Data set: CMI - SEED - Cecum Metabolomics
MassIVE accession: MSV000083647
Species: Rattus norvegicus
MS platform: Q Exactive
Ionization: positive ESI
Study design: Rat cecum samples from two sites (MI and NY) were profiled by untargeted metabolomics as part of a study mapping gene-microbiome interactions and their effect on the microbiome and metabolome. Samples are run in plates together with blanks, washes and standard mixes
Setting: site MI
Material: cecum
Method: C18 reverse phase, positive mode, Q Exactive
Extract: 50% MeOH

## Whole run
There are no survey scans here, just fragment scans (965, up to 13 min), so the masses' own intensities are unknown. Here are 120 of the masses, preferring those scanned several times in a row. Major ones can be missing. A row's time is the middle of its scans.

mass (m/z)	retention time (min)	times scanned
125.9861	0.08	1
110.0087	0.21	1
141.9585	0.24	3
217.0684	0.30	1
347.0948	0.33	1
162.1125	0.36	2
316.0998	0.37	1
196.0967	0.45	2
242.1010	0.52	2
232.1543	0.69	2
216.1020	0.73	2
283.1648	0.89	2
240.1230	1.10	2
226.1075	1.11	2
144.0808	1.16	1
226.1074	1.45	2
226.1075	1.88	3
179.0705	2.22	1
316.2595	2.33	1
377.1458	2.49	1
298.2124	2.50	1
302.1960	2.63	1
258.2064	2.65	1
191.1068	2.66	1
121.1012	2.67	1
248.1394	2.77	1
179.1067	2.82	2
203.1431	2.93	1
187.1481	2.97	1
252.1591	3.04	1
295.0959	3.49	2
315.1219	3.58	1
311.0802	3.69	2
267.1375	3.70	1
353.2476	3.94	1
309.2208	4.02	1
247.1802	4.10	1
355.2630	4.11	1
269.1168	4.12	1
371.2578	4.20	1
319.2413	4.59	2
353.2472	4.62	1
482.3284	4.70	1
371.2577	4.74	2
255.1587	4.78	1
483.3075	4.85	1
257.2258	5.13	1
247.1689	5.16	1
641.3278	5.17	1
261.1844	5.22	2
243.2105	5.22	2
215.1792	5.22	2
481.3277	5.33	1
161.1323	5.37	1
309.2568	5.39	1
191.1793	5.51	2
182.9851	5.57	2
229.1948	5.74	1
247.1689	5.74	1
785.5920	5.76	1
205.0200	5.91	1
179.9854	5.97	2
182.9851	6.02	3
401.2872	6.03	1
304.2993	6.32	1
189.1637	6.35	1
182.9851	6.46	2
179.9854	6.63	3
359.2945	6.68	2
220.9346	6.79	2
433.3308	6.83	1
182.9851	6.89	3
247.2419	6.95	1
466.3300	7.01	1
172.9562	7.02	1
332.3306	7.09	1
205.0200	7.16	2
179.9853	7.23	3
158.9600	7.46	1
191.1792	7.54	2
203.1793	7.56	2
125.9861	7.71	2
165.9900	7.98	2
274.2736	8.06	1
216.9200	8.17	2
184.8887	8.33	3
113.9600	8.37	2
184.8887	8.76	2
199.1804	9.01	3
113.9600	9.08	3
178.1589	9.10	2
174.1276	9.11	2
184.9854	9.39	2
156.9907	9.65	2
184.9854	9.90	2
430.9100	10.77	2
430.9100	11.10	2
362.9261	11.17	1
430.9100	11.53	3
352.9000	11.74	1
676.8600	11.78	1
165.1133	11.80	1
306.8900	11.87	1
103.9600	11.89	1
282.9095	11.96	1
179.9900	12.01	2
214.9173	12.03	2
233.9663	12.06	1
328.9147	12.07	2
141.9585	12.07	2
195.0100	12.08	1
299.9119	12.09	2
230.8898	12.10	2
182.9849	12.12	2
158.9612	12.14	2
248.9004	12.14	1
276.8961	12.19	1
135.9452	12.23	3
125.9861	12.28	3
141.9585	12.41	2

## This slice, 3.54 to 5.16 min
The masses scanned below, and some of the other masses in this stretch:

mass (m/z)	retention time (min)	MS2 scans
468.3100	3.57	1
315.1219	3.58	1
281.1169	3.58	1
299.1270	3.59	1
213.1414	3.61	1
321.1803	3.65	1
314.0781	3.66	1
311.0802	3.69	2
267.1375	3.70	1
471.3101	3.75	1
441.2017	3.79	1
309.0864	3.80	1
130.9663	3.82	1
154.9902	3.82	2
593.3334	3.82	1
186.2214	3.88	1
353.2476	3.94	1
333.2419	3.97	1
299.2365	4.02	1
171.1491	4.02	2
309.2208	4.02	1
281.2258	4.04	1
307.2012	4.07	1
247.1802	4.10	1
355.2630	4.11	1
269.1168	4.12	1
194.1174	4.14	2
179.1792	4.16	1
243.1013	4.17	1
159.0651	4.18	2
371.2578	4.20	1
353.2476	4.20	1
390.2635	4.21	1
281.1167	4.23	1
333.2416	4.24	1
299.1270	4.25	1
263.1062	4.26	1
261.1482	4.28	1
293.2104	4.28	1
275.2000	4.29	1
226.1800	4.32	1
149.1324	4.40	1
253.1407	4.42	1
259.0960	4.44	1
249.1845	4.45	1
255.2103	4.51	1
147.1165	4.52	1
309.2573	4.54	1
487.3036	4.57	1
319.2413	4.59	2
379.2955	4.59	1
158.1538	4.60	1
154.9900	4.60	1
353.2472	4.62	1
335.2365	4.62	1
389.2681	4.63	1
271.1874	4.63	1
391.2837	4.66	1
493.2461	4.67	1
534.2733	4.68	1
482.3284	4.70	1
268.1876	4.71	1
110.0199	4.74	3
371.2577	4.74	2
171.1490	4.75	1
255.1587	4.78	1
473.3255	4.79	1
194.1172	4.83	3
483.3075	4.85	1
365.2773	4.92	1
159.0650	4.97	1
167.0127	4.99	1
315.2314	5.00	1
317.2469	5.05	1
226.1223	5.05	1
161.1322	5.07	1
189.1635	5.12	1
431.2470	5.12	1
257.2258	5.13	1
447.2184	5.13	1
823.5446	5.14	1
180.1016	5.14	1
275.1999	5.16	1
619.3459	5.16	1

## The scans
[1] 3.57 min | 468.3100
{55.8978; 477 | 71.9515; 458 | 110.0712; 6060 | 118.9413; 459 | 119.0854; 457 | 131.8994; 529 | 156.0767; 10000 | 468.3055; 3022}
Small ions: 156.0767 C6H10N3O2+, 110.0712 C5H8N3+. Commonly read as 110.0712 (histidine immonium), though other structures fit. No formula scored well. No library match.

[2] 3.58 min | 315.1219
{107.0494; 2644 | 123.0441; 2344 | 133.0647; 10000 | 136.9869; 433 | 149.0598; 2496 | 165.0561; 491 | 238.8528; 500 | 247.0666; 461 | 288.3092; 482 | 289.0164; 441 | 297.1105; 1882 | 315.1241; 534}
C18H19O5+; most likely C18H18O5 as [M+H]+. No structure assigned. Likely class: Furanoid lignans.
Peak formulas, by exact mass: m/z 315.1241 C18H19O5+ precursor; m/z 149.0598 C9H9O2+; m/z 133.0647 C9H9O+; m/z 123.0441 C7H7O2+; m/z 107.0494 C7H7O+
Candidates for C18H18O5 [M+H]+, with the chance of each: 5-Hydroxyenterolactone, O=C1OCC(Cc2cccc(O)c2)C1Cc1cc(O)cc(O)c1: 26%; 4'-Hydroxyenterolactone, O=C1OCC(Cc2ccc(O)c(O)c2)C1Cc1cccc(O)c1: 10%; 4-Hydroxyenterolactone, O=C1OCC(Cc2cccc(O)c2)C1Cc1ccc(O)c(O)c1: 8%; 6'-Hydroxyenterolactone, O=C1OCC(Cc2cc(O)ccc2O)C1Cc1cccc(O)c1: 4%; 6-Hydroxyenterolactone, O=C1OCC(Cc2cccc(O)c2)C1Cc1cc(O)ccc1O: 4%; other: 48%

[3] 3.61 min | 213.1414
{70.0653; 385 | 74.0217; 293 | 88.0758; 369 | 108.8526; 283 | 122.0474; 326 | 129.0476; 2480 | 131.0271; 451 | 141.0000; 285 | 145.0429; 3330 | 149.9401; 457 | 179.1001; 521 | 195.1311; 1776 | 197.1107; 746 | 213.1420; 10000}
Losses from the precursor: H2O to 195.1311. Small ions: 70.0653 C4H8N+. No formula scored well. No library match.

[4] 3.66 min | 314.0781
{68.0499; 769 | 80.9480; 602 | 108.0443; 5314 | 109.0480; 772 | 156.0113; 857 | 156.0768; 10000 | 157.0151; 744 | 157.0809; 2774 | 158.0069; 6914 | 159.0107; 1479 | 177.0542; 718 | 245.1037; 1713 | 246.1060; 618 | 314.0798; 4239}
Small ions: 156.0768 C6H10N3O2+, 108.0443 C6H6NO+, 68.0499 C4H6N+. No formula scored well. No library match.

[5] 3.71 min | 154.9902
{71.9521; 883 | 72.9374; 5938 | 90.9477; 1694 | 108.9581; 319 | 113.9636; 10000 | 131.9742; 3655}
Likely inorganic or metal-containing ion.

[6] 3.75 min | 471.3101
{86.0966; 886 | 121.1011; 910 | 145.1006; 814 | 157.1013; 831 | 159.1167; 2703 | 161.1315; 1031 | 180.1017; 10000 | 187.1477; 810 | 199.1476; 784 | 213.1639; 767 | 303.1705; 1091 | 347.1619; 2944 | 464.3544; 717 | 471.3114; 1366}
Best ion formula, uncertain: C29H43O5+. This ion alone may not settle the call. Some main peaks are unassigned, so the spectrum may be mixed.

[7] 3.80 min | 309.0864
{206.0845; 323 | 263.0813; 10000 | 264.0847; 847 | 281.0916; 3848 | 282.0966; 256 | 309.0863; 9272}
Likely Flazin, O=C(O)c1cc2c([nH]c3ccccc32)c(-c2ccc(CO)o2)n1 (C17H12N2O4, [M+H]+).
Peak formulas, by exact mass: m/z 309.0863 C17H13N2O4+ precursor; m/z 281.0916 C16H13N2O3+ loss of CO; m/z 263.0813 C16H11N2O2+ loss of CH2O2
Candidates for C17H12N2O4 [M+H]+, with the chance of each: Flazin, O=C(O)c1cc2c([nH]c3ccccc32)c(-c2ccc(CO)o2)n1: 75%; other: 25%

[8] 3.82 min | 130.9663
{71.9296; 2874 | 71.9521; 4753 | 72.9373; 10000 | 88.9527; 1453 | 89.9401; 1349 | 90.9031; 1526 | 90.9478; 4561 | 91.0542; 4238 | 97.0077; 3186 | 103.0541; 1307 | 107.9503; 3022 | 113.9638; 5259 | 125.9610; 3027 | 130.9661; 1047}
Likely inorganic or metal-containing ion.

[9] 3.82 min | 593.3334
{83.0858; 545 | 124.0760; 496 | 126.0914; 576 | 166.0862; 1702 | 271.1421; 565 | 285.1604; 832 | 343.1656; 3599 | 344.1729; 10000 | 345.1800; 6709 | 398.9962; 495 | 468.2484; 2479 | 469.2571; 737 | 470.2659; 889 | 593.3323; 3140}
C33H45N4O6+; most likely C33H44N4O6 as [M+H]+. No structure assigned. Likely class: Tetrapyrroles and derivatives.
Peak formulas, by exact mass: m/z 593.3323 C33H45N4O6+ precursor; m/z 469.2571 C28H37O6+; m/z 468.2484 C26H34N3O5+; m/z 345.1800 C19H25N2O4+; m/z 344.1729 C19H24N2O4+•; m/z 343.1656 C19H23N2O4+; m/z 285.1604 C17H21N2O2+; m/z 166.0862 C9H12NO2+; m/z 126.0914 C7H12NO+; m/z 124.0760 C7H10NO+; m/z 83.0858 C6H11+
Candidates for C33H44N4O6 [M+H]+, with the chance of each: CCC1=C(C)C(=O)NC1CC1=NC(=Cc2[nH]c(CC3NC(=O)C(CC)C3C)c(C)c2CCC(=O)O)C(CCC(=O)O)=C1C (in silico): 12%; CCC=C(C)C(Cc1[nH]c(C=C2N=C(CC3NC(=O)C(C)=C3CC)C(C)=C2CCC(=O)O)c(CCC(=O)O)c1C)NC=O: 4%; other: 84%

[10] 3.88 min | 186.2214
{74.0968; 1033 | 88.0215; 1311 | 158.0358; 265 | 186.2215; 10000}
Ion formula C12H28N+; adduct and structure open.

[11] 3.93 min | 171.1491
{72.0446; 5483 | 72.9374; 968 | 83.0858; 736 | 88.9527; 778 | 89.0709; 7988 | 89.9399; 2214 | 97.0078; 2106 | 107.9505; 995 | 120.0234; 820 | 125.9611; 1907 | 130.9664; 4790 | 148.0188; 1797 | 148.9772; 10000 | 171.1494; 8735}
Best ion formula, uncertain: C9H19N2O+.

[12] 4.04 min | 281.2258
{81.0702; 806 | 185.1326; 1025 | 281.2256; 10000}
Ion formula C21H29+; adduct and structure open. This scan alone may not settle the call.
Peak formulas, by exact mass: m/z 281.2256 C21H29+ precursor; m/z 185.1326 C14H17+ loss of C7H12; m/z 81.0702 C6H9+

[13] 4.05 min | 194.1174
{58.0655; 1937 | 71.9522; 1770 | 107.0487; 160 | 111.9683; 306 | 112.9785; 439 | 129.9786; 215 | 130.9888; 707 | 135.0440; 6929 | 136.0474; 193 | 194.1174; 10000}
C11H16NO2+; most likely C11H16NO2 as [M]+. No structure assigned.
Peak formulas, by exact mass: m/z 194.1174 C11H16NO2+ precursor; m/z 135.0440 C8H7O2+ loss of C3H9N; m/z 58.0655 C3H8N+
Candidates for C11H16NO2 [M]+, with the chance of each: (4-carboxyphenyl)methyl-trimethylazanium, C[N+](C)(C)Cc1ccc(C(=O)O)cc1: 48%; (3-carboxyphenyl)methyl-trimethylazanium, C[N+](C)(C)Cc1cccc(C(=O)O)c1: 3%; other: 49%

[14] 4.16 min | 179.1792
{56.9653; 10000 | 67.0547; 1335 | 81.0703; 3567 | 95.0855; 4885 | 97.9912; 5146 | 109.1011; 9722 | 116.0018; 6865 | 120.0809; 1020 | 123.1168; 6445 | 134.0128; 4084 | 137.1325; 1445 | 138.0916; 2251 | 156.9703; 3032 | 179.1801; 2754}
Losses from the precursor: C3H6 to 137.1325, C4H8 to 123.1168. Small ions: 137.1325 C10H17+, 123.1168 C9H15+, 109.1011 C8H13+, 95.0855 C7H11+, 81.0703 C6H9+, 67.0547 C5H7+. No formula scored well. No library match.

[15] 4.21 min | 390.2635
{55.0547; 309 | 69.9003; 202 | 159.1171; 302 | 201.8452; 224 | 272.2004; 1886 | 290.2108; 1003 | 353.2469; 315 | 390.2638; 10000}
Best ion formula, uncertain: C23H36NO4+.
Peak formulas, by exact mass: m/z 390.2638 C23H36NO4+ precursor; m/z 290.2108 C18H28NO2+; m/z 272.2004 C18H26NO+; m/z 159.1171 C12H15+; m/z 55.0547 C4H7+

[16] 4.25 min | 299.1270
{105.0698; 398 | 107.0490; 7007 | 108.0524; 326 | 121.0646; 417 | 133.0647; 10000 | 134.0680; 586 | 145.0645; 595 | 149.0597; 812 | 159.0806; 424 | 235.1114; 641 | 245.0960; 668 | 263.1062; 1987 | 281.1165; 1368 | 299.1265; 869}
Neutral formula C18H18O4 ([M+H]+); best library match Enterolactone, SMILES O=C1OCC(Cc2cccc(O)c2)C1Cc1cccc(O)c1. Compound class: Furanoid lignans.
Peak formulas, by exact mass: m/z 299.1265 C18H19O4+ precursor; m/z 281.1165 C18H17O3+ loss of H2O; m/z 263.1062 C18H15O2+ loss of 2 H2O; m/z 245.0960 C18H13O+ loss of 3 H2O; m/z 235.1114 C17H15O+ loss of CH2O2 + H2O; m/z 159.0806 C11H11O+; m/z 149.0597 C9H9O2+; m/z 145.0645 C10H9O+; m/z 133.0647 C9H9O+; m/z 121.0646 C8H9O+; m/z 107.0490 C7H7O+ from *Cc1cccc(O)c1; m/z 105.0698 C8H9+

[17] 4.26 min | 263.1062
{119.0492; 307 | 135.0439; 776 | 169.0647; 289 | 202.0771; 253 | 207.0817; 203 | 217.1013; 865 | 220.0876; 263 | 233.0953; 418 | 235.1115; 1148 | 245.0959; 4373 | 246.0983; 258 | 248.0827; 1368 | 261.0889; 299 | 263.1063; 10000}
Elutes with scan 16, and the two masses fit one molecule, C18H18O4, as [M+H]+ there and [M+H-2H2O]+ here. So this ion is probably C18H15O2+.
Peak formulas, by exact mass: m/z 263.1063 C18H15O2+ precursor; m/z 248.0827 C17H12O2+•; m/z 245.0959 C18H13O+ loss of H2O; m/z 235.1115 C17H15O+ loss of CO; m/z 233.0953 C17H13O+ loss of CH2O; m/z 217.1013 C17H13+ loss of CH2O2; m/z 169.0647 C12H9O+ loss of C6H6O; m/z 135.0439 C8H7O2+; m/z 119.0492 C8H7O+

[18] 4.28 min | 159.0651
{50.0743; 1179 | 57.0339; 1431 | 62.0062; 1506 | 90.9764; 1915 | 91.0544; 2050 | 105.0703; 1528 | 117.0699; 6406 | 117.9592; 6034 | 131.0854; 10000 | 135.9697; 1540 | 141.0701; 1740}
Best ion formula, uncertain: C7H11O4+. This scan alone may not settle the call.

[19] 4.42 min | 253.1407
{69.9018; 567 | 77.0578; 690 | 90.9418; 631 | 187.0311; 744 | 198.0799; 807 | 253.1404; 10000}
Best ion formula, uncertain: C12H22NaO4+.

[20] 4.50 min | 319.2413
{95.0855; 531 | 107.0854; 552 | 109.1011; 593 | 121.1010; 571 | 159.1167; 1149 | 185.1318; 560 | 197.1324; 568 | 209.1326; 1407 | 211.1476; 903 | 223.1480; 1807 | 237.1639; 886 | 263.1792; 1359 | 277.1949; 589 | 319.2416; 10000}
Best ion formula, uncertain: C24H31+.
Peak formulas, by exact mass: m/z 319.2416 C24H31+ precursor; m/z 277.1949 C21H25+ loss of C3H6; m/z 263.1792 C20H23+ loss of C4H8; m/z 237.1639 C18H21+ loss of C6H10; m/z 223.1480 C17H19+ loss of C7H12; m/z 211.1476 C16H19+; m/z 209.1326 C16H17+; m/z 197.1324 C15H17+; m/z 185.1318 C14H17+; m/z 159.1167 C12H15+; m/z 121.1010 C9H13+; m/z 109.1011 C8H13+; m/z 107.0854 C8H11+; m/z 95.0855 C7H11+

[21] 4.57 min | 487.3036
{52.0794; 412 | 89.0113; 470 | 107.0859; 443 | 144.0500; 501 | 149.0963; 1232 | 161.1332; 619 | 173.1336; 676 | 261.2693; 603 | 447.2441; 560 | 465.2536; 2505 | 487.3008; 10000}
Small ions: 149.0963 C10H13O+, 107.0859 C8H11+. No formula scored well. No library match.

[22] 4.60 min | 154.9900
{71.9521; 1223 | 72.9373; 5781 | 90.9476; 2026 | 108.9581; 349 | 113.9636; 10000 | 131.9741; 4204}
Likely inorganic or metal-containing ion.

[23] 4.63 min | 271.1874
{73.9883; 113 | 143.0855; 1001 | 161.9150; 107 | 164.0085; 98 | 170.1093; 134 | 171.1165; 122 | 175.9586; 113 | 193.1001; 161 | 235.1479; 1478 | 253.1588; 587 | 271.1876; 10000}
No formula scored well. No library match.

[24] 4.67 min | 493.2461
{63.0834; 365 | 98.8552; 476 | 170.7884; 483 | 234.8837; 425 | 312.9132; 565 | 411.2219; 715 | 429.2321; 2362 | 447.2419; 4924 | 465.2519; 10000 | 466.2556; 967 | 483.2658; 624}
Losses from the precursor: CO to 465.2519, CH2O2 to 447.2419. No formula scored well. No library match.

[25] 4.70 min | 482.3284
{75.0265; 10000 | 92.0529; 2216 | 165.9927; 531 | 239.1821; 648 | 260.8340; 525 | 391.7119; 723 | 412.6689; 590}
[M+H]+ of C27H47NO4S; a weak lead is CSCCNC(=O)CCC(C)C1CCC2C3C(O)C(O)C4CC(O)CCC4(C)C3CCC12C or something close to it. Likely class: Steroids and steroid derivatives. This scan alone may not settle the call.
Peak formulas, by exact mass: m/z 239.1821 C15H27S+; m/z 92.0529 C3H10NS+; m/z 75.0265 C3H7S+
Candidates for C27H47NO4S [M+H]+, with the chance of each: CSCCNC(=O)CCC(C)C1CCC2C3C(O)C(O)C4CC(O)CCC4(C)C3CCC12C: 37%; CSCCNC(=O)CCC(C)C1CCC2C3C(O)CC4CC(O)CCC4(C)C3CC(O)C12C: 21%; other: 42%

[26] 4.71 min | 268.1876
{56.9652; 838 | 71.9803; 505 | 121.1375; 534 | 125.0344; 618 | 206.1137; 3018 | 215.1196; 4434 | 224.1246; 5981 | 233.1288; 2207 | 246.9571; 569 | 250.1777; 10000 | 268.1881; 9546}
Best ion formula, uncertain: C13H27NNaO3+. This scan alone may not settle the call.

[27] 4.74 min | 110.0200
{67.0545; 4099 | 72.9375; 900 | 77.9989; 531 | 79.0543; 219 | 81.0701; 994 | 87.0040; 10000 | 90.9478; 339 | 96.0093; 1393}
No formula scored well. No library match.

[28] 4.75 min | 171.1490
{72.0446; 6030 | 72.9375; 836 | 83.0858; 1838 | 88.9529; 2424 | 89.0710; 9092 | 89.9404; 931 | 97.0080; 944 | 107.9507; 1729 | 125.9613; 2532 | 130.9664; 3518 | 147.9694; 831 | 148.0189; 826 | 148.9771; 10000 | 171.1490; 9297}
Best ion formula, uncertain: C9H19N2O+.

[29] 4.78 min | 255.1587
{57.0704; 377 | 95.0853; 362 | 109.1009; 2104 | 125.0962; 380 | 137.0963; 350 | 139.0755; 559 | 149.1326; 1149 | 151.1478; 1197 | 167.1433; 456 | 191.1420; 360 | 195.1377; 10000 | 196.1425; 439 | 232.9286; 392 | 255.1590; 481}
C14H23O4+; most likely C14H22O4 as [M+H]+. No structure assigned.
Peak formulas, by exact mass: m/z 255.1590 C14H23O4+ precursor; m/z 195.1377 C12H19O2+ loss of C2H4O2; m/z 167.1433 C11H19O+ loss of C3H4O3; m/z 151.1478 C11H19+; m/z 149.1326 C11H17+; m/z 139.0755 C8H11O2+; m/z 109.1009 C8H13+

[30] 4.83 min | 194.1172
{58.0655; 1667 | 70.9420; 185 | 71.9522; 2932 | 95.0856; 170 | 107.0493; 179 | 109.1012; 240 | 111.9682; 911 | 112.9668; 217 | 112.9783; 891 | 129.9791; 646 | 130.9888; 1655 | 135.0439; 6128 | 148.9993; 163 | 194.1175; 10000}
C11H16NO2+; most likely C11H16NO2 as [M]+. No structure assigned.
Peak formulas, by exact mass: m/z 194.1175 C11H16NO2+ precursor; m/z 135.0439 C8H7O2+ loss of C3H9N; m/z 58.0655 C3H8N+
Candidates for C11H16NO2 [M]+, with the chance of each: (4-carboxyphenyl)methyl-trimethylazanium, C[N+](C)(C)Cc1ccc(C(=O)O)cc1: 48%; (3-carboxyphenyl)methyl-trimethylazanium, C[N+](C)(C)Cc1cccc(C(=O)O)c1: 3%; other: 49%

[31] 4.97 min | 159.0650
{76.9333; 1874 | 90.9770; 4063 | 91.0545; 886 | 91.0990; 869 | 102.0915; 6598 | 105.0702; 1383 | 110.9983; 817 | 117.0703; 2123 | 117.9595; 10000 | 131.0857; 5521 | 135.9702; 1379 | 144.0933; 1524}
Likely inorganic or metal-containing ion. This scan alone may not settle the call.

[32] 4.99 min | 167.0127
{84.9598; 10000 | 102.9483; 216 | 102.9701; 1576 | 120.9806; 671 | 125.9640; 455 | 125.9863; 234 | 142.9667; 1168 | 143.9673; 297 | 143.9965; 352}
Likely inorganic or metal-containing ion.

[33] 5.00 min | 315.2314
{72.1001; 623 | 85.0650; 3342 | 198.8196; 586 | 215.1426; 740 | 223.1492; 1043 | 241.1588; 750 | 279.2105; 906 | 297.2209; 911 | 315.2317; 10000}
Ion formula C21H31O2+; adduct and structure open. Likely class: Steroids and steroid derivatives.
Peak formulas, by exact mass: m/z 315.2317 C21H31O2+ precursor; m/z 297.2209 C21H29O+ loss of H2O; m/z 279.2105 C21H27+ loss of 2 H2O; m/z 241.1588 C17H21O+ loss of C4H10O; m/z 215.1426 C15H19O+; m/z 85.0650 C5H9O+

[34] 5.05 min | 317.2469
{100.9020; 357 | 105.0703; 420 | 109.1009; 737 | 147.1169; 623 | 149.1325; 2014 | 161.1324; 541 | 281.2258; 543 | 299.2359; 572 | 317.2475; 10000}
[M+H]+ of C21H32O2; a weak lead is pregnenolone, CC(=O)C1CCC2C3CC=C4CC(O)CCC4(C)C3CCC12C or something close to it.
Peak formulas, by exact mass: m/z 317.2475 C21H33O2+ precursor; m/z 299.2359 C21H31O+ loss of H2O; m/z 281.2258 C21H29+ loss of 2 H2O; m/z 161.1324 C12H17+; m/z 149.1325 C11H17+; m/z 147.1169 C11H15+; m/z 109.1009 C8H13+; m/z 105.0703 C8H9+
Candidates for C21H32O2 [M+H]+, with the chance of each: pregnenolone, CC(=O)C1CCC2C3CC=C4CC(O)CCC4(C)C3CCC12C: 24%; C=CC12CCC(O)CC1=CCC1C2CCC2(C)C1CCC2(C)O: 11%; Methylstenbolone, CC1=CC2(C)C(CCC3C2CCC2(C)C3CCC2(C)O)CC1=O: 9%; CC=C1CCC2C3CCC4CC(O)CCC4(C)C3C(=O)CC12C: 6%; 3-Ethynyl-5alpha-androstane-3beta,17beta-diol, C#CC1(O)CCC2(C)C(CCC3C4CCC(O)C4(C)CCC32)C1: 5%; other: 45%

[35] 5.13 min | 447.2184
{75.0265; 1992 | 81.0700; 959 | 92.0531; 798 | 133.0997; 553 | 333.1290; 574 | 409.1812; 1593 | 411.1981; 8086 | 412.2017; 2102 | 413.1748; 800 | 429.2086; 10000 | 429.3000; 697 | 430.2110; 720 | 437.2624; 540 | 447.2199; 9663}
Losses from the precursor: H2O to 429.2086, 2 H2O to 411.1981. Small ions: 81.0700 C6H9+. No formula scored well. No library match.

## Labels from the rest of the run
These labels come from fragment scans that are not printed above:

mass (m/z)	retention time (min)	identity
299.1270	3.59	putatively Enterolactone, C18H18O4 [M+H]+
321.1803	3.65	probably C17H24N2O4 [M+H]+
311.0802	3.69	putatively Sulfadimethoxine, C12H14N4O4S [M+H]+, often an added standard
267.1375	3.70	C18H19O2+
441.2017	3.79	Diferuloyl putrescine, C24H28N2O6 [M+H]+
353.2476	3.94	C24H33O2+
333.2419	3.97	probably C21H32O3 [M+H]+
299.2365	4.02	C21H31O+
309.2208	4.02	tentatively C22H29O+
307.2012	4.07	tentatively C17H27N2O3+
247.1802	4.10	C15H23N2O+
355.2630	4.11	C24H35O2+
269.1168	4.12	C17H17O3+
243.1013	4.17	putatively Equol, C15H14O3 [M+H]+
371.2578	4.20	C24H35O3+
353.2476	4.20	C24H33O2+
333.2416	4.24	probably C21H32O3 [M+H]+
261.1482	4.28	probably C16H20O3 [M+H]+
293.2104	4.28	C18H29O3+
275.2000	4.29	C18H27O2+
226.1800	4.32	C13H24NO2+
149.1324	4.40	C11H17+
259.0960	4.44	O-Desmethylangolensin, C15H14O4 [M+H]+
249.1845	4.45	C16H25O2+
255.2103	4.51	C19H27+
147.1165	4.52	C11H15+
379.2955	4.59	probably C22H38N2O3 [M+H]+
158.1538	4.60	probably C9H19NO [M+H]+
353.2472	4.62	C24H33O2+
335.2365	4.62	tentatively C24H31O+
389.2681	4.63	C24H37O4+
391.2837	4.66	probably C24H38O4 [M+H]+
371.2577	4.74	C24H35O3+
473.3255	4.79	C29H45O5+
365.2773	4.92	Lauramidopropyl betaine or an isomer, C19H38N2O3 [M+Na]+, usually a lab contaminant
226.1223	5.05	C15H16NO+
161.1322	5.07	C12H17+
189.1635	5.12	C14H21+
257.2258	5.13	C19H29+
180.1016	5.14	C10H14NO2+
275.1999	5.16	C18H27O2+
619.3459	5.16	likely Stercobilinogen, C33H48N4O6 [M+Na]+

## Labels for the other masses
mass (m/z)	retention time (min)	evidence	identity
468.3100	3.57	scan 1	unlabelled
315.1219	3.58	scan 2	probably C18H18O5 [M+H]+
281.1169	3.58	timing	probably [M+H-H2O]+ of the molecule that gives 299.1270 (putatively Enterolactone)
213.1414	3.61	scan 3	unlabelled
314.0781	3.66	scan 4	unlabelled
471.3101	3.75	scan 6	tentatively C29H43O5+ (the spectrum may be mixed)
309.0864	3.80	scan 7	likely Flazin, C17H12N2O4 [M+H]+
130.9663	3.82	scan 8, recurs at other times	probably an inorganic or metal-containing ion (perhaps background, or a peak's tail)
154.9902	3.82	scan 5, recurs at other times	probably an inorganic or metal-containing ion (perhaps background, or a peak's tail)
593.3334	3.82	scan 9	probably C33H44N4O6 [M+H]+
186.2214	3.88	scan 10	probably C12H28N+
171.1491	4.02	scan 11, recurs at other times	tentatively C9H19N2O+ (perhaps background, or a peak's tail)
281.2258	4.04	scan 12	probably C21H29+
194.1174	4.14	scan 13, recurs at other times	probably C11H16NO2 [M]+ (perhaps background, or a peak's tail)
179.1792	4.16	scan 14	unlabelled
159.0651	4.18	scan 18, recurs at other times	tentatively C7H11O4+ (perhaps background, or a peak's tail)
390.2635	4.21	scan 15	tentatively C23H36NO4+
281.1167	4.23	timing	probably [M+H-H2O]+ of the molecule that gives 299.1270 (putatively Enterolactone)
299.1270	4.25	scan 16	putatively Enterolactone, C18H18O4 [M+H]+
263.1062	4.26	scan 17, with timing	probably [M+H-2H2O]+ of the molecule that gives 299.1270 (putatively Enterolactone)
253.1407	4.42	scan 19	tentatively C12H22NaO4+
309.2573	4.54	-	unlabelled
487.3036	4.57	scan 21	unlabelled
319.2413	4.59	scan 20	tentatively C24H31+
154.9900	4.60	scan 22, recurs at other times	probably an inorganic or metal-containing ion (perhaps background, or a peak's tail)
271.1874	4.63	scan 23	unlabelled
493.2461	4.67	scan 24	unlabelled
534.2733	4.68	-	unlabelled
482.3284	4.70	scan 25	tentatively CSCCNC(=O)CCC(C)C1CCC2C3C(O)C(O)C4CC(O)CCC4(C)C3CCC12C or an isomer, C27H47NO4S [M+H]+
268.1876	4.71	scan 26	tentatively C13H27NNaO3+
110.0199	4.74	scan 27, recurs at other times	unlabelled (perhaps background, or a peak's tail)
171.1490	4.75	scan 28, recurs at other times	tentatively C9H19N2O+ (perhaps background, or a peak's tail)
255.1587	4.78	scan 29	probably C14H22O4 [M+H]+
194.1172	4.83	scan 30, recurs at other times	probably C11H16NO2 [M]+ (perhaps background, or a peak's tail)
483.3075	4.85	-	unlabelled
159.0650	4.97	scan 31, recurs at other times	probably an inorganic or metal-containing ion (perhaps background, or a peak's tail)
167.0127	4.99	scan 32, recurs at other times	probably an inorganic or metal-containing ion (perhaps background, or a peak's tail)
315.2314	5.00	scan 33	C21H31O2+
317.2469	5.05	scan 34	tentatively pregnenolone or an isomer, C21H32O2 [M+H]+
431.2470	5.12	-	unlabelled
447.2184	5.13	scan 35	unlabelled
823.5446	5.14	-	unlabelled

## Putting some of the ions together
- At 3.59 min, 2 masses probably come from one molecule, putatively Enterolactone (C18H18O4): 299.1270 [M+H]+ and 281.1169 [M+H-H2O]+.
- At 4.25 min, 3 masses probably come from one molecule, putatively Enterolactone (C18H18O4): 299.1270 [M+H]+, 281.1167 [M+H-H2O]+ and 263.1062 [M+H-2H2O]+.